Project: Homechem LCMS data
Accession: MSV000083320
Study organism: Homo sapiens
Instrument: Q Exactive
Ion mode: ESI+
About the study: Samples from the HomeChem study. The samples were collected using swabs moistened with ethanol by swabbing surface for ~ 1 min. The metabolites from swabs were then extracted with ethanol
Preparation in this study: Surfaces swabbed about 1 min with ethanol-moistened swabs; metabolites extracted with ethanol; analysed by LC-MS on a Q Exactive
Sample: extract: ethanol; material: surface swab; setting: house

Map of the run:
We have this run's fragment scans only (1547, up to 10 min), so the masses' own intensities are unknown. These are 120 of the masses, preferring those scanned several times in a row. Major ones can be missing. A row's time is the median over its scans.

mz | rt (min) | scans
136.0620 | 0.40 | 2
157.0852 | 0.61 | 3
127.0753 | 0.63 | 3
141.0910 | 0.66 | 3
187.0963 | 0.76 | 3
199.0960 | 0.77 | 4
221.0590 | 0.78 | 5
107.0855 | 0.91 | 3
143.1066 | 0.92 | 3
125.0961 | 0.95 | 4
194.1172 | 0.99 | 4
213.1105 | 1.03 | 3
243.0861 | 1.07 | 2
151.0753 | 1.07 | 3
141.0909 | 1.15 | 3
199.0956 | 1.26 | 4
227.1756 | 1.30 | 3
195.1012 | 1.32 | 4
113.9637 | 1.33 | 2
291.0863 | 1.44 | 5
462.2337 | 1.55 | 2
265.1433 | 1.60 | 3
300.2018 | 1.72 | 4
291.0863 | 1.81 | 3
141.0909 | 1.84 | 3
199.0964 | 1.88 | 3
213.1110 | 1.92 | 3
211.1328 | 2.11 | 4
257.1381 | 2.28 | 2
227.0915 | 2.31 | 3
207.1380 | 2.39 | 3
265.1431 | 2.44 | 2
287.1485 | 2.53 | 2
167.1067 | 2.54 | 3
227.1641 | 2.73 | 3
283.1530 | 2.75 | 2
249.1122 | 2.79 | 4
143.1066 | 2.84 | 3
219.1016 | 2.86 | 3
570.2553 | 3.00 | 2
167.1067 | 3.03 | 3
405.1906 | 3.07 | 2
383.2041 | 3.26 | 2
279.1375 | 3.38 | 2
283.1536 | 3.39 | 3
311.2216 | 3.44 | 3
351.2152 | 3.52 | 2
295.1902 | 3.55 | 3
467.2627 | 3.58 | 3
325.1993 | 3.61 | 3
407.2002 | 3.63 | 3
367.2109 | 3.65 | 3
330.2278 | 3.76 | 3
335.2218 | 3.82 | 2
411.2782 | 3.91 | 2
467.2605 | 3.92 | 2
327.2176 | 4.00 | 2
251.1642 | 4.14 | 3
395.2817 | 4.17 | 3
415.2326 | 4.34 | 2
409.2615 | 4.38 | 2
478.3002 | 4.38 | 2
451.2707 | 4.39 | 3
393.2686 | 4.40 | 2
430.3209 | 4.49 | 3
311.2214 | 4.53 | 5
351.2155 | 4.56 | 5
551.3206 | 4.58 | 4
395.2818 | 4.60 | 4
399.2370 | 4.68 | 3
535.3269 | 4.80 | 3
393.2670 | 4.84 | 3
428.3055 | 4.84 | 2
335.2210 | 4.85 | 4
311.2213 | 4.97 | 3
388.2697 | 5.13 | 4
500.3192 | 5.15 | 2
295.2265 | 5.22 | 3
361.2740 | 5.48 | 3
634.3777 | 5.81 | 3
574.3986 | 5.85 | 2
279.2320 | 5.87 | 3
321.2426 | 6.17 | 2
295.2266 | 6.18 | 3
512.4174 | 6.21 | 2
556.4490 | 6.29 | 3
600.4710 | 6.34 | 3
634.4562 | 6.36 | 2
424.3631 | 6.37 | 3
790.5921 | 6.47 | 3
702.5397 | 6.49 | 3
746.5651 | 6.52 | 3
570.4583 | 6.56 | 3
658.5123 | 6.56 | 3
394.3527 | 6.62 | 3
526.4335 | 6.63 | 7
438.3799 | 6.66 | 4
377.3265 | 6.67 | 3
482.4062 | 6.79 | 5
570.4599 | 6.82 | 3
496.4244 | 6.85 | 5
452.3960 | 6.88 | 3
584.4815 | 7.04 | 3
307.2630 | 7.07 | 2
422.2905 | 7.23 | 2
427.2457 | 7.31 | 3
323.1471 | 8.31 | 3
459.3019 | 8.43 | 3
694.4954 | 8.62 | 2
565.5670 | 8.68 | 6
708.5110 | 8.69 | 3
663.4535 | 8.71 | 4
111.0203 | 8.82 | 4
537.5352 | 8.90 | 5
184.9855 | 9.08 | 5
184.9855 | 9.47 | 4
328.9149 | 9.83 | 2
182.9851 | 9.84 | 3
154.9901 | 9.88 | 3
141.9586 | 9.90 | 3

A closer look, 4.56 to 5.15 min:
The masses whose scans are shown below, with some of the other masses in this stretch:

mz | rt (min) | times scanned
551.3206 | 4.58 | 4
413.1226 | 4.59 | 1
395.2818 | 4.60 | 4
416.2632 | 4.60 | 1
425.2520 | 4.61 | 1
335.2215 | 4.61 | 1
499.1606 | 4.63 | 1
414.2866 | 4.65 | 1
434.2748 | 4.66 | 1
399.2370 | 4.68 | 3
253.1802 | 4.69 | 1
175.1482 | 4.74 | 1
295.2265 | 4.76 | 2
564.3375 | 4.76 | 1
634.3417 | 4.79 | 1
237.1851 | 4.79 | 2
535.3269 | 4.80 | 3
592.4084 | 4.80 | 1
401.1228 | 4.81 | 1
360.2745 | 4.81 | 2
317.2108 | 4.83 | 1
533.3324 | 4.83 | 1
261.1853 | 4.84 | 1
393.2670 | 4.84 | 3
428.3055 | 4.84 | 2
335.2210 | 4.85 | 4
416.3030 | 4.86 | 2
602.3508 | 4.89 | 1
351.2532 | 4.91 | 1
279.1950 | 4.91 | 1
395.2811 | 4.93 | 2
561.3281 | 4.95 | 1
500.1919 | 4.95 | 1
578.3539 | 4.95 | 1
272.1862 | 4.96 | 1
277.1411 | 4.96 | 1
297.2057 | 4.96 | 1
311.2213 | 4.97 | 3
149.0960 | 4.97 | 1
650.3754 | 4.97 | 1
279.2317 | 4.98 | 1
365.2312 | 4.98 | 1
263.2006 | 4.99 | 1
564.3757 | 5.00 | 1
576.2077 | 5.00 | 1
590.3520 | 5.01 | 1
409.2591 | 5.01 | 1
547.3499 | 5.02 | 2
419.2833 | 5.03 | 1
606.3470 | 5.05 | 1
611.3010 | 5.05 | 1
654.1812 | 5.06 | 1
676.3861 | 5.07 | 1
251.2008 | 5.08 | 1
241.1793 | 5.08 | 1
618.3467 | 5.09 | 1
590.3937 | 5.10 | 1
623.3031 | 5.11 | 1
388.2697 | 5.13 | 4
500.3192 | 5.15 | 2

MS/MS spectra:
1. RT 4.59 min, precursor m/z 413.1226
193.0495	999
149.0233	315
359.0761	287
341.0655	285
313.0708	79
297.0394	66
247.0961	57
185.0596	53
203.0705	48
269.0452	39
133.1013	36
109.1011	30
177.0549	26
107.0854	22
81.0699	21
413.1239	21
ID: C22H21O8+; most likely C22H20O8 as [M+H]+. No structure assigned.
Peak formulas, by exact mass: 413.1239: C22H21O8+ precursor; 359.0761: C18H15O8+ loss of C4H6; 341.0655: C18H13O7+ loss of C4H8O; 313.0708: C17H13O6+; 297.0394: C16H9O6+; 247.0961: C14H15O4+; 203.0705: C12H11O3+; 193.0495: C10H9O4+; 185.0596: C12H9O2+; 149.0233: C8H5O3+
Chance of each structure for C22H20O8 [M+H]+: O=C1OCCCCOC(=O)c2ccc(cc2)C(=O)OCCOC(=O)c2ccc1cc2 (in silico) (0.12); not listed (0.88)

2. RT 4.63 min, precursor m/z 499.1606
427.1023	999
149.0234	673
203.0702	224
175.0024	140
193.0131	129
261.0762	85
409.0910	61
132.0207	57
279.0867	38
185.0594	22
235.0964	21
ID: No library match. Ranked ion formulas (unconfirmed): C26H27O10+ 0.85. Under C26H27O10+: fragments: 427.1023 C22H19O9+, 409.0910 C22H17O8+, 261.0762 C14H13O5+, 203.0702 C12H11O3+, 193.0131 C9H5O5+, 149.0234 C8H5O3+.

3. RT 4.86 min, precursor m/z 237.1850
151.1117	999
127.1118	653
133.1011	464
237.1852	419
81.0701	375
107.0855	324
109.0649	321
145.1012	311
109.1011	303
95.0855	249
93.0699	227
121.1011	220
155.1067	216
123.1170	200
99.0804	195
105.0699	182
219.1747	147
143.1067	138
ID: C15H25O2+; most likely C15H24O2 as [M+H]+. No structure assigned.
Peak formulas, by exact mass: 237.1852: C15H25O2+ precursor; 219.1747: C15H23O+ loss of H2O; 155.1067: C9H15O2+ loss of C6H10; 151.1117: C10H15O+ loss of C5H10O; 143.1067: C8H15O2+ loss of C7H10; 133.1011: C10H13+; 127.1118: C8H15O+; 123.1170: C9H15+; 109.1011: C8H13+; 109.0649: C7H9O+; 107.0855: C8H11+; 105.0699: C8H9+; 99.0804: C6H11O+; 95.0855: C7H11+; 93.0699: C7H9+; 81.0701: C6H9+

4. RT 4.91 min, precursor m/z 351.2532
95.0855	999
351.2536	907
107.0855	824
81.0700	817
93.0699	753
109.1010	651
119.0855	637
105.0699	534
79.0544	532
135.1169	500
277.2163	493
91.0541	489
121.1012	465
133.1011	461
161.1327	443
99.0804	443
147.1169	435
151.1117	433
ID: C21H35O4+; most likely C21H34O4 as [M+H]+. No structure assigned.
Peak formulas, by exact mass: 351.2536: C21H35O4+ precursor; 277.2163: C18H29O2+ loss of C3H6O2; 161.1327: C12H17+; 151.1117: C10H15O+; 147.1169: C11H15+; 135.1169: C10H15+; 133.1011: C10H13+; 119.0855: C9H11+; 109.1010: C8H13+; 107.0855: C8H11+; 105.0699: C8H9+; 99.0804: C6H11O+; 95.0855: C7H11+; 93.0699: C7H9+; 91.0541: C7H7+; 81.0700: C6H9+; 79.0544: C6H7+

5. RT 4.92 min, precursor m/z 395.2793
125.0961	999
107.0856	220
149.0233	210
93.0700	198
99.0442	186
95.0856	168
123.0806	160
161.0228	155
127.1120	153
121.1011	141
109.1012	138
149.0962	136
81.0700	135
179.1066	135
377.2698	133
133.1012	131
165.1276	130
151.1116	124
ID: The ion is C23H39O5+.
Peak formulas, by exact mass: 377.2698: C23H37O4+ loss of H2O; 179.1066: C11H15O2+; 165.1276: C11H17O+; 161.0228: C9H5O3+; 151.1116: C10H15O+; 149.0962: C10H13O+; 149.0233: C8H5O3+; 133.1012: C10H13+; 127.1120: C8H15O+; 109.1012: C8H13+; 107.0856: C8H11+; 99.0442: C5H7O2+; 95.0856: C7H11+; 93.0700: C7H9+; 81.0700: C6H9+

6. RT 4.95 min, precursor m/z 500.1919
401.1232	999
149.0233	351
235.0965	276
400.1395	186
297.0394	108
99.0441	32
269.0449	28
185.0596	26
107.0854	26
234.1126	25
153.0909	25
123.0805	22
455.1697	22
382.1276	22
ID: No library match. Ranked ion formulas (unconfirmed): C26H30NO9+ 0.80. Under C26H30NO9+: peaks explained: 401.1232 C21H21O8+, 400.1395 C21H22NO7+, 297.0394 C16H9O6+, 235.0965 C13H15O4+, 149.0233 C8H5O3+.

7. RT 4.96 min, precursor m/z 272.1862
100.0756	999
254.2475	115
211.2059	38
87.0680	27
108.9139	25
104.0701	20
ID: Best ion formula, uncertain: C14H26NO4+.
Peak formulas, by exact mass: 100.0756: C5H10NO+

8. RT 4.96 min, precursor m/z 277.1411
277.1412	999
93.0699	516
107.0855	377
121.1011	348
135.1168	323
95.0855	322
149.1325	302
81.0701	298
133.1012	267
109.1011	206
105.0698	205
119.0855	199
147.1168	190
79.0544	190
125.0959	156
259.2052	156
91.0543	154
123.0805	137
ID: C14H22NaO4+; most likely C14H22O4 as [M+Na]+. No structure assigned.
Peak formulas, by exact mass: 277.1412: C14H22NaO4+ precursor; 149.1325: C11H17+; 147.1168: C11H15+; 135.1168: C10H15+; 133.1012: C10H13+; 119.0855: C9H11+; 109.1011: C8H13+; 107.0855: C8H11+; 105.0698: C8H9+; 95.0855: C7H11+; 93.0699: C7H9+; 91.0543: C7H7+; 81.0701: C6H9+; 79.0544: C6H7+

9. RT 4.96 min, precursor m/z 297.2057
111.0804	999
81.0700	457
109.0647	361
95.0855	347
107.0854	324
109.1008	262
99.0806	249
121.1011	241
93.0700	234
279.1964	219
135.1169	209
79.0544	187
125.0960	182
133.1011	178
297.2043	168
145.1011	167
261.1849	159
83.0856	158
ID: C17H29O4+; most likely C17H28O4 as [M+H]+. No structure assigned.
Peak formulas, by exact mass: 297.2043: C17H29O4+ precursor; 279.1964: C17H27O3+ loss of H2O; 261.1849: C17H25O2+ loss of 2 H2O; 145.1011: C11H13+; 135.1169: C10H15+; 133.1011: C10H13+; 111.0804: C7H11O+; 109.1008: C8H13+; 109.0647: C7H9O+; 107.0854: C8H11+; 99.0806: C6H11O+; 95.0855: C7H11+; 93.0700: C7H9+; 83.0856: C6H11+; 81.0700: C6H9+; 79.0544: C6H7+

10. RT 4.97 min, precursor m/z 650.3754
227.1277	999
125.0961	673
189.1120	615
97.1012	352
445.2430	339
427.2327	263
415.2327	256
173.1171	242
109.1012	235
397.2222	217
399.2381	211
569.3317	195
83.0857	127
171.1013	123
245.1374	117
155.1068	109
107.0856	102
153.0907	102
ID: Best ion formula, uncertain: C31H56NO13+.
Peak formulas, by exact mass: 569.3317: C30H49O10+; 445.2430: C22H37O9+; 427.2327: C22H35O8+; 415.2327: C21H35O8+; 399.2381: C21H35O7+; 397.2222: C21H33O7+; 245.1374: C12H21O5+; 227.1277: C12H19O4+; 189.1120: C9H17O4+; 173.1171: C9H17O3+; 171.1013: C9H15O3+; 155.1068: C9H15O2+; 153.0907: C9H13O2+; 109.1012: C8H13+; 107.0856: C8H11+; 97.1012: C7H13+; 83.0857: C6H11+

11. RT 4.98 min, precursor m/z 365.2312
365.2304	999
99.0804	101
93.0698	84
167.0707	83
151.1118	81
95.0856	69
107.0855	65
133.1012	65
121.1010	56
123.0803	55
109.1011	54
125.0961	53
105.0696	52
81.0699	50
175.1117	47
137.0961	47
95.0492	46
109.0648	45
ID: C21H33O5+; most likely C21H32O5 as [M+H]+. No structure assigned.
Peak formulas, by exact mass: 365.2304: C21H33O5+ precursor; 175.1117: C12H15O+; 167.0707: C9H11O3+; 151.1118: C10H15O+; 137.0961: C9H13O+; 133.1012: C10H13+; 109.1011: C8H13+; 109.0648: C7H9O+; 107.0855: C8H11+; 105.0696: C8H9+; 99.0804: C6H11O+; 95.0856: C7H11+; 95.0492: C6H7O+; 93.0698: C7H9+; 81.0699: C6H9+

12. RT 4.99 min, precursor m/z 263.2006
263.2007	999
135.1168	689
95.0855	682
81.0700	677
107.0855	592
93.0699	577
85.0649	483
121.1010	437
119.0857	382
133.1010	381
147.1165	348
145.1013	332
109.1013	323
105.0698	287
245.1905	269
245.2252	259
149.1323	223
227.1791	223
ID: The ion is C17H27O2+.
Peak formulas, by exact mass: 263.2007: C17H27O2+ precursor; 245.1905: C17H25O+ loss of H2O; 227.1791: C17H23+ loss of 2 H2O; 149.1323: C11H17+; 147.1165: C11H15+; 145.1013: C11H13+; 135.1168: C10H15+; 133.1010: C10H13+; 119.0857: C9H11+; 109.1013: C8H13+; 107.0855: C8H11+; 105.0698: C8H9+; 95.0855: C7H11+; 93.0699: C7H9+; 85.0649: C5H9O+; 81.0700: C6H9+

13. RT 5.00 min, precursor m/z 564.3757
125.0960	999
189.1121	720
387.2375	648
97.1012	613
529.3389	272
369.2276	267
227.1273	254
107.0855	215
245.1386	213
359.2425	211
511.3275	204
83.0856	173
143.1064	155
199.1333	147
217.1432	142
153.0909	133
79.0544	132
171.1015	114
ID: C28H54NO10+; most likely C28H50O10 as [M+NH4]+. No structure assigned.
Peak formulas, by exact mass: 529.3389: C28H49O9+ loss of H2O + NH3; 511.3275: C28H47O8+ loss of 2 H2O + NH3; 387.2375: C20H35O7+; 359.2425: C19H35O6+; 245.1386: C12H21O5+; 227.1273: C12H19O4+; 217.1432: C11H21O4+; 199.1333: C11H19O3+; 189.1121: C9H17O4+; 171.1015: C9H15O3+; 153.0909: C9H13O2+; 143.1064: C8H15O2+; 107.0855: C8H11+; 97.1012: C7H13+; 83.0856: C6H11+; 79.0544: C6H7+

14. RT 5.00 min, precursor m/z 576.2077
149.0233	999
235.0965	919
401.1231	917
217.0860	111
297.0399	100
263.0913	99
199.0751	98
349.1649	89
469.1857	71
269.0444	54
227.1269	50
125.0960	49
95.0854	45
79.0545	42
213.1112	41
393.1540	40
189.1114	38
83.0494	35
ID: Best ion formula, uncertain: C28H34NO12+.
Peak formulas, by exact mass: 469.1857: C26H29O8+; 401.1231: C21H21O8+; 393.1540: C20H25O8+; 349.1649: C19H25O6+; 297.0399: C16H9O6+; 269.0444: C15H9O5+; 263.0913: C14H15O5+; 235.0965: C13H15O4+; 227.1269: C12H19O4+; 217.0860: C13H13O3+; 213.1112: C11H17O4+; 199.0751: C13H11O2+; 149.0233: C8H5O3+; 95.0854: C7H11+; 79.0545: C6H7+

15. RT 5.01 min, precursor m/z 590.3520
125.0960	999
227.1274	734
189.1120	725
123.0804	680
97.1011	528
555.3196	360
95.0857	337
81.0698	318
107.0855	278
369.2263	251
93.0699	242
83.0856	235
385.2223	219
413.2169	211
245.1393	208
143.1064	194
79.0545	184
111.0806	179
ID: Best ion formula, uncertain: C29H52NO11+.
Peak formulas, by exact mass: 413.2169: C21H33O8+; 385.2223: C20H33O7+; 369.2263: C20H33O6+; 245.1393: C12H21O5+; 227.1274: C12H19O4+; 189.1120: C9H17O4+; 143.1064: C8H15O2+; 111.0806: C7H11O+; 107.0855: C8H11+; 97.1011: C7H13+; 95.0857: C7H11+; 93.0699: C7H9+; 83.0856: C6H11+; 81.0698: C6H9+; 79.0545: C6H7+

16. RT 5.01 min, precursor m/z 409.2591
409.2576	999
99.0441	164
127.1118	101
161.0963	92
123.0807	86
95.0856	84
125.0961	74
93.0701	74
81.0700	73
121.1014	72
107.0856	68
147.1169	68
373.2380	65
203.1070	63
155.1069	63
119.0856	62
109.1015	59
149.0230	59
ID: The ion is C23H37O6+. A better scan would help confirm this.
Peak formulas, by exact mass: 409.2576: C23H37O6+ precursor; 373.2380: C23H33O4+ loss of 2 H2O; 203.1070: C13H15O2+; 161.0963: C11H13O+; 155.1069: C9H15O2+; 149.0230: C8H5O3+; 147.1169: C11H15+; 127.1118: C8H15O+; 119.0856: C9H11+; 109.1015: C8H13+; 107.0856: C8H11+; 99.0441: C5H7O2+; 95.0856: C7H11+; 93.0701: C7H9+; 81.0700: C6H9+

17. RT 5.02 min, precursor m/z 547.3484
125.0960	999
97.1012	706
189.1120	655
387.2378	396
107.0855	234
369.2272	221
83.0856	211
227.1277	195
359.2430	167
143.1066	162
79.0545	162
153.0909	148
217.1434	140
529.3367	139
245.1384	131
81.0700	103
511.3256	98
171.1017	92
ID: Elutes with scan 13, and together they fit one molecule, C28H50O10, as [M+NH4]+ there and [M+H]+ here. So this ion is probably C28H51O10+.
Peak formulas, by exact mass: 529.3367: C28H49O9+ loss of H2O; 511.3256: C28H47O8+ loss of 2 H2O; 387.2378: C20H35O7+; 369.2272: C20H33O6+; 359.2430: C19H35O6+; 245.1384: C12H21O5+; 227.1277: C12H19O4+; 217.1434: C11H21O4+; 189.1120: C9H17O4+; 171.1017: C9H15O3+; 153.0909: C9H13O2+; 143.1066: C8H15O2+; 107.0855: C8H11+; 97.1012: C7H13+; 83.0856: C6H11+; 81.0700: C6H9+; 79.0545: C6H7+

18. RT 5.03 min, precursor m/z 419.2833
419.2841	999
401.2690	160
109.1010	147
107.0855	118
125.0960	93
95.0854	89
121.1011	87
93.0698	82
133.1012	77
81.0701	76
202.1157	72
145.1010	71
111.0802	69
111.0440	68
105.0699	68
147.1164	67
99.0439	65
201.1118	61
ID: Best ion formula, uncertain: C21H40NO7+. The selected precursor is its M+1 isotope peak.

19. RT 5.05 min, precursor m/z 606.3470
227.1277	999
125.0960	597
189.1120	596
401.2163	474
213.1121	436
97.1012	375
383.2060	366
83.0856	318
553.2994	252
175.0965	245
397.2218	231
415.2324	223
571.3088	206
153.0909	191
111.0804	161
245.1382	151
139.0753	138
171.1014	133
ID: Best ion formula, uncertain: C29H52NO12+.
Peak formulas, by exact mass: 571.3088: C29H47O11+ loss of H2O + NH3; 553.2994: C29H45O10+ loss of 2 H2O + NH3; 415.2324: C21H35O8+; 401.2163: C20H33O8+; 397.2218: C21H33O7+; 383.2060: C20H31O7+; 245.1382: C12H21O5+; 227.1277: C12H19O4+; 213.1121: C11H17O4+; 189.1120: C9H17O4+; 175.0965: C8H15O4+; 171.1014: C9H15O3+; 153.0909: C9H13O2+; 139.0753: C8H11O2+; 111.0804: C7H11O+; 97.1012: C7H13+; 83.0856: C6H11+

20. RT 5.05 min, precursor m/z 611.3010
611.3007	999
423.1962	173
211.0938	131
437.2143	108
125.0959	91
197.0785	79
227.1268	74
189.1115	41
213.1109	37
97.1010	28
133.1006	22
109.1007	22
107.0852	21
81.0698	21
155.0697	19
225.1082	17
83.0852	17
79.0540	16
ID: Best ion formula, uncertain: C29H48NaO12+.
Peak formulas, by exact mass: 611.3007: C29H48NaO12+ precursor; 437.2143: C21H34NaO8+; 227.1268: C12H19O4+; 211.0938: C9H16NaO4+; 197.0785: C8H14NaO4+; 189.1115: C9H17O4+; 155.0697: C8H11O3+; 133.1006: C10H13+; 109.1007: C8H13+; 107.0852: C8H11+; 97.1010: C7H13+; 83.0852: C6H11+; 81.0698: C6H9+; 79.0540: C6H7+

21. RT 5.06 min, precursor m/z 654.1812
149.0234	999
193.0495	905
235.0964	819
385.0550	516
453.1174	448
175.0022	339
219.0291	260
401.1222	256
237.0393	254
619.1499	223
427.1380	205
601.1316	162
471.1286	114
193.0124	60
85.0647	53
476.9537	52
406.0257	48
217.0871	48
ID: C32H32NO14+; most likely C32H28O14 as [M+NH4]+. No structure assigned.
Peak formulas, by exact mass: 601.1316: C32H25O12+ loss of 2 H2O + NH3; 471.1286: C24H23O10+; 453.1174: C24H21O9+; 427.1380: C23H23O8+; 406.0257: C13H12NO14+; 401.1222: C21H21O8+; 385.0550: C19H13O9+; 237.0393: C11H9O6+; 235.0964: C13H15O4+; 219.0291: C11H7O5+; 193.0495: C10H9O4+; 193.0124: C9H5O5+; 149.0234: C8H5O3+; 85.0647: C5H9O+

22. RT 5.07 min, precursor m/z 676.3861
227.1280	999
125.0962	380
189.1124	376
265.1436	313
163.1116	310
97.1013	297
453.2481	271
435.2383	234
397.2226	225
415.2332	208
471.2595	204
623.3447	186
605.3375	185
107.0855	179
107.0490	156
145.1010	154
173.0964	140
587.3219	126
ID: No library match. Ranked ion formulas (unconfirmed): C40H54NO8+ 0.12. Fragments with one fitting formula: 163.1116 C11H15O+, 145.1010 C11H13+, 107.0855 C8H11+, 107.0490 C7H7O+, 97.1013 C7H13+.

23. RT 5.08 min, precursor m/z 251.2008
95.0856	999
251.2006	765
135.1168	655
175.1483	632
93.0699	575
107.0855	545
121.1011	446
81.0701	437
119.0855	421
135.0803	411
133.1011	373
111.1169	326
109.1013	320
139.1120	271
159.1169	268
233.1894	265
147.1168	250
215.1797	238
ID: C16H27O2+; most likely C16H26O2 as [M+H]+. No structure assigned.
Peak formulas, by exact mass: 251.2006: C16H27O2+ precursor; 233.1894: C16H25O+ loss of H2O; 215.1797: C16H23+ loss of 2 H2O; 175.1483: C13H19+ loss of C3H8O2; 147.1168: C11H15+; 139.1120: C9H15O+; 135.1168: C10H15+; 133.1011: C10H13+; 119.0855: C9H11+; 111.1169: C8H15+; 109.1013: C8H13+; 107.0855: C8H11+; 95.0856: C7H11+; 93.0699: C7H9+; 81.0701: C6H9+

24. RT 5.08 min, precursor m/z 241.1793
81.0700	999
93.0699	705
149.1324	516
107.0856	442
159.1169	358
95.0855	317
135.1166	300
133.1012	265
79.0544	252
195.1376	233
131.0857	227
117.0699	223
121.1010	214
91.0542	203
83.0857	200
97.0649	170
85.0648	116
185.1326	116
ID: Tentatively the lipid FA 12:2;O ethyl ester (C14H24O3, [M+H]+).
Peak formulas, by exact mass: 195.1376: C12H19O2+ loss of C2H6O; 159.1169: C12H15+; 149.1324: C11H17+ loss of C3H8O3; 135.1166: C10H15+; 131.0857: C10H11+; 117.0699: C9H9+; 107.0856: C8H11+; 97.0649: C6H9O+; 95.0855: C7H11+; 93.0699: C7H9+; 91.0542: C7H7+; 85.0648: C5H9O+; 83.0857: C6H11+; 81.0700: C6H9+; 79.0544: C6H7+

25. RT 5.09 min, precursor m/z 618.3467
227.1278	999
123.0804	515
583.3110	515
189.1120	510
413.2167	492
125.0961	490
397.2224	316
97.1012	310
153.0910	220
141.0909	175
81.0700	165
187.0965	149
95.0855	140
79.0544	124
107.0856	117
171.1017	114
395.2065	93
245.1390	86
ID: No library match. Ranked ion formulas (unconfirmed): C30H52NO12+ 0.23. Neutral losses: H2O + NH3 to 583.3110. Fragments with one fitting formula: 171.1017 C9H15O3+, 141.0909 C8H13O2+, 107.0856 C8H11+, 97.1012 C7H13+, 95.0855 C7H11+, 81.0700 C6H9+, 79.0544 C6H7+.

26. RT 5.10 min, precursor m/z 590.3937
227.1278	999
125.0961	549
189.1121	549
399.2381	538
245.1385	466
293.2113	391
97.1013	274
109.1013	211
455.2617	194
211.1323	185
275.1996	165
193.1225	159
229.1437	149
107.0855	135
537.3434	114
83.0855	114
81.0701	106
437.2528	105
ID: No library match. Formula: undetermined. Fragments with one fitting formula: 109.1013 C8H13+, 107.0855 C8H11+, 97.1013 C7H13+, 83.0855 C6H11+, 81.0701 C6H9+.

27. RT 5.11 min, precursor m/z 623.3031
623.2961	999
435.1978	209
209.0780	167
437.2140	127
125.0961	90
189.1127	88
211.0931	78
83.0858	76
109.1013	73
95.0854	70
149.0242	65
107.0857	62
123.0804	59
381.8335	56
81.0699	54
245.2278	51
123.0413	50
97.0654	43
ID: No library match. Formula: undetermined. Fragments with one fitting formula: 109.1013 C8H13+, 107.0857 C8H11+, 97.0654 C6H9O+, 95.0854 C7H11+, 83.0858 C6H11+, 81.0699 C6H9+.

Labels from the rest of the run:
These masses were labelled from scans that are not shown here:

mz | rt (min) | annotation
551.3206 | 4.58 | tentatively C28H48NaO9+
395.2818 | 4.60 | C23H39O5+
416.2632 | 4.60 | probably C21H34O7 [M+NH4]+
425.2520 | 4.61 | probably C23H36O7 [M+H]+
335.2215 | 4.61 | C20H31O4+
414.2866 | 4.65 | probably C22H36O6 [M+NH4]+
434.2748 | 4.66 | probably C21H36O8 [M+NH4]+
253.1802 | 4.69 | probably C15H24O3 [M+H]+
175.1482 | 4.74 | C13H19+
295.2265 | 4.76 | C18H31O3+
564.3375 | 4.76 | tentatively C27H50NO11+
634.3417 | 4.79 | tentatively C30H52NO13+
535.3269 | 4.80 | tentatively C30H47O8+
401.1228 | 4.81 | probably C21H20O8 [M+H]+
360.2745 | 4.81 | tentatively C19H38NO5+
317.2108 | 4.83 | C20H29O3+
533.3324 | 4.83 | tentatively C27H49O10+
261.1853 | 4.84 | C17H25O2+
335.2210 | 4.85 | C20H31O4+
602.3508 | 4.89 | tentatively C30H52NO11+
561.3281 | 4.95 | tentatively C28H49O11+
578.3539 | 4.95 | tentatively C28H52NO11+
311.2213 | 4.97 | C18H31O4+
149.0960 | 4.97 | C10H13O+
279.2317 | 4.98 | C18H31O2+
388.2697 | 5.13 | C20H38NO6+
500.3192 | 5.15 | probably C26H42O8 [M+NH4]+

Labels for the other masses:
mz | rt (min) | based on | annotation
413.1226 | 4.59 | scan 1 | probably C22H20O8 [M+H]+
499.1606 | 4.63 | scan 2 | unlabelled
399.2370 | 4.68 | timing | probably [M+H-H2O]+ of the molecule that gives 434.2748 (C21H36O8)
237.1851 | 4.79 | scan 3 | probably C15H24O2 [M+H]+
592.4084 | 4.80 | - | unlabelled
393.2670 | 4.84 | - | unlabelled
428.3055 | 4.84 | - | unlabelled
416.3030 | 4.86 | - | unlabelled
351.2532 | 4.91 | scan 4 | probably C21H34O4 [M+H]+
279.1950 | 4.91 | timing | probably [M+H-H2O]+ of the molecule that gives 297.2057 (C17H28O4)
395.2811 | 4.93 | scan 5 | C23H39O5+
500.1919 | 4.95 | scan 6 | unlabelled
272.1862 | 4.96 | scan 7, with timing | probably [M+NH4]+ of the molecule that gives 277.1411 (C14H22O4)
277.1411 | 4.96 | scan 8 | probably C14H22O4 [M+Na]+
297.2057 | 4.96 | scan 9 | probably C17H28O4 [M+H]+
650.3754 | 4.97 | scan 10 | tentatively C31H56NO13+
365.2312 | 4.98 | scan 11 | probably C21H32O5 [M+H]+
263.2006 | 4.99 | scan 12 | C17H27O2+
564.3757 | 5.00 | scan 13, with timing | probably [M+NH4]+ of the molecule that gives 547.3499 (C28H50O10)
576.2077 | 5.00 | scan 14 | tentatively C28H34NO12+
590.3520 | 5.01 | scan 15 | tentatively C29H52NO11+
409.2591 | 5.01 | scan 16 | probably C23H37O6+
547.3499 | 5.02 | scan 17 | probably C28H50O10 [M+H]+
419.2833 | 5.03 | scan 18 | perhaps an isotope peak of C21H40NO7+
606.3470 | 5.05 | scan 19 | tentatively C29H52NO12+
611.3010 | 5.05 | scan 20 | tentatively C29H48NaO12+
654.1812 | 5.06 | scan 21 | probably C32H28O14 [M+NH4]+
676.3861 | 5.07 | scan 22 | unlabelled
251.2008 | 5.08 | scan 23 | probably C16H26O2 [M+H]+
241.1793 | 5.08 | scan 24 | tentatively FA 12:2;O ethyl ester, C14H24O3 [M+H]+
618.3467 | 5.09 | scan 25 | unlabelled
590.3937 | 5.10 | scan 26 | unlabelled
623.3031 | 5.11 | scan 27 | unlabelled

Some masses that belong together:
- At 4.66 min, 2 masses probably come from one molecule, C21H36O8: 434.2748 [M+NH4]+ and 399.2370 [M+H-H2O]+.
- At 4.96 min, 2 masses probably come from one molecule, C14H22O4: 277.1411 [M+Na]+ and 272.1862 [M+NH4]+.
- At 4.96 min, 2 masses probably come from one molecule, C17H28O4: 297.2057 [M+H]+ and 279.1950 [M+H-H2O]+.
- At 5.02 min, 2 masses probably come from one molecule, C28H50O10: 547.3499 [M+H]+ and 564.3757 [M+NH4]+.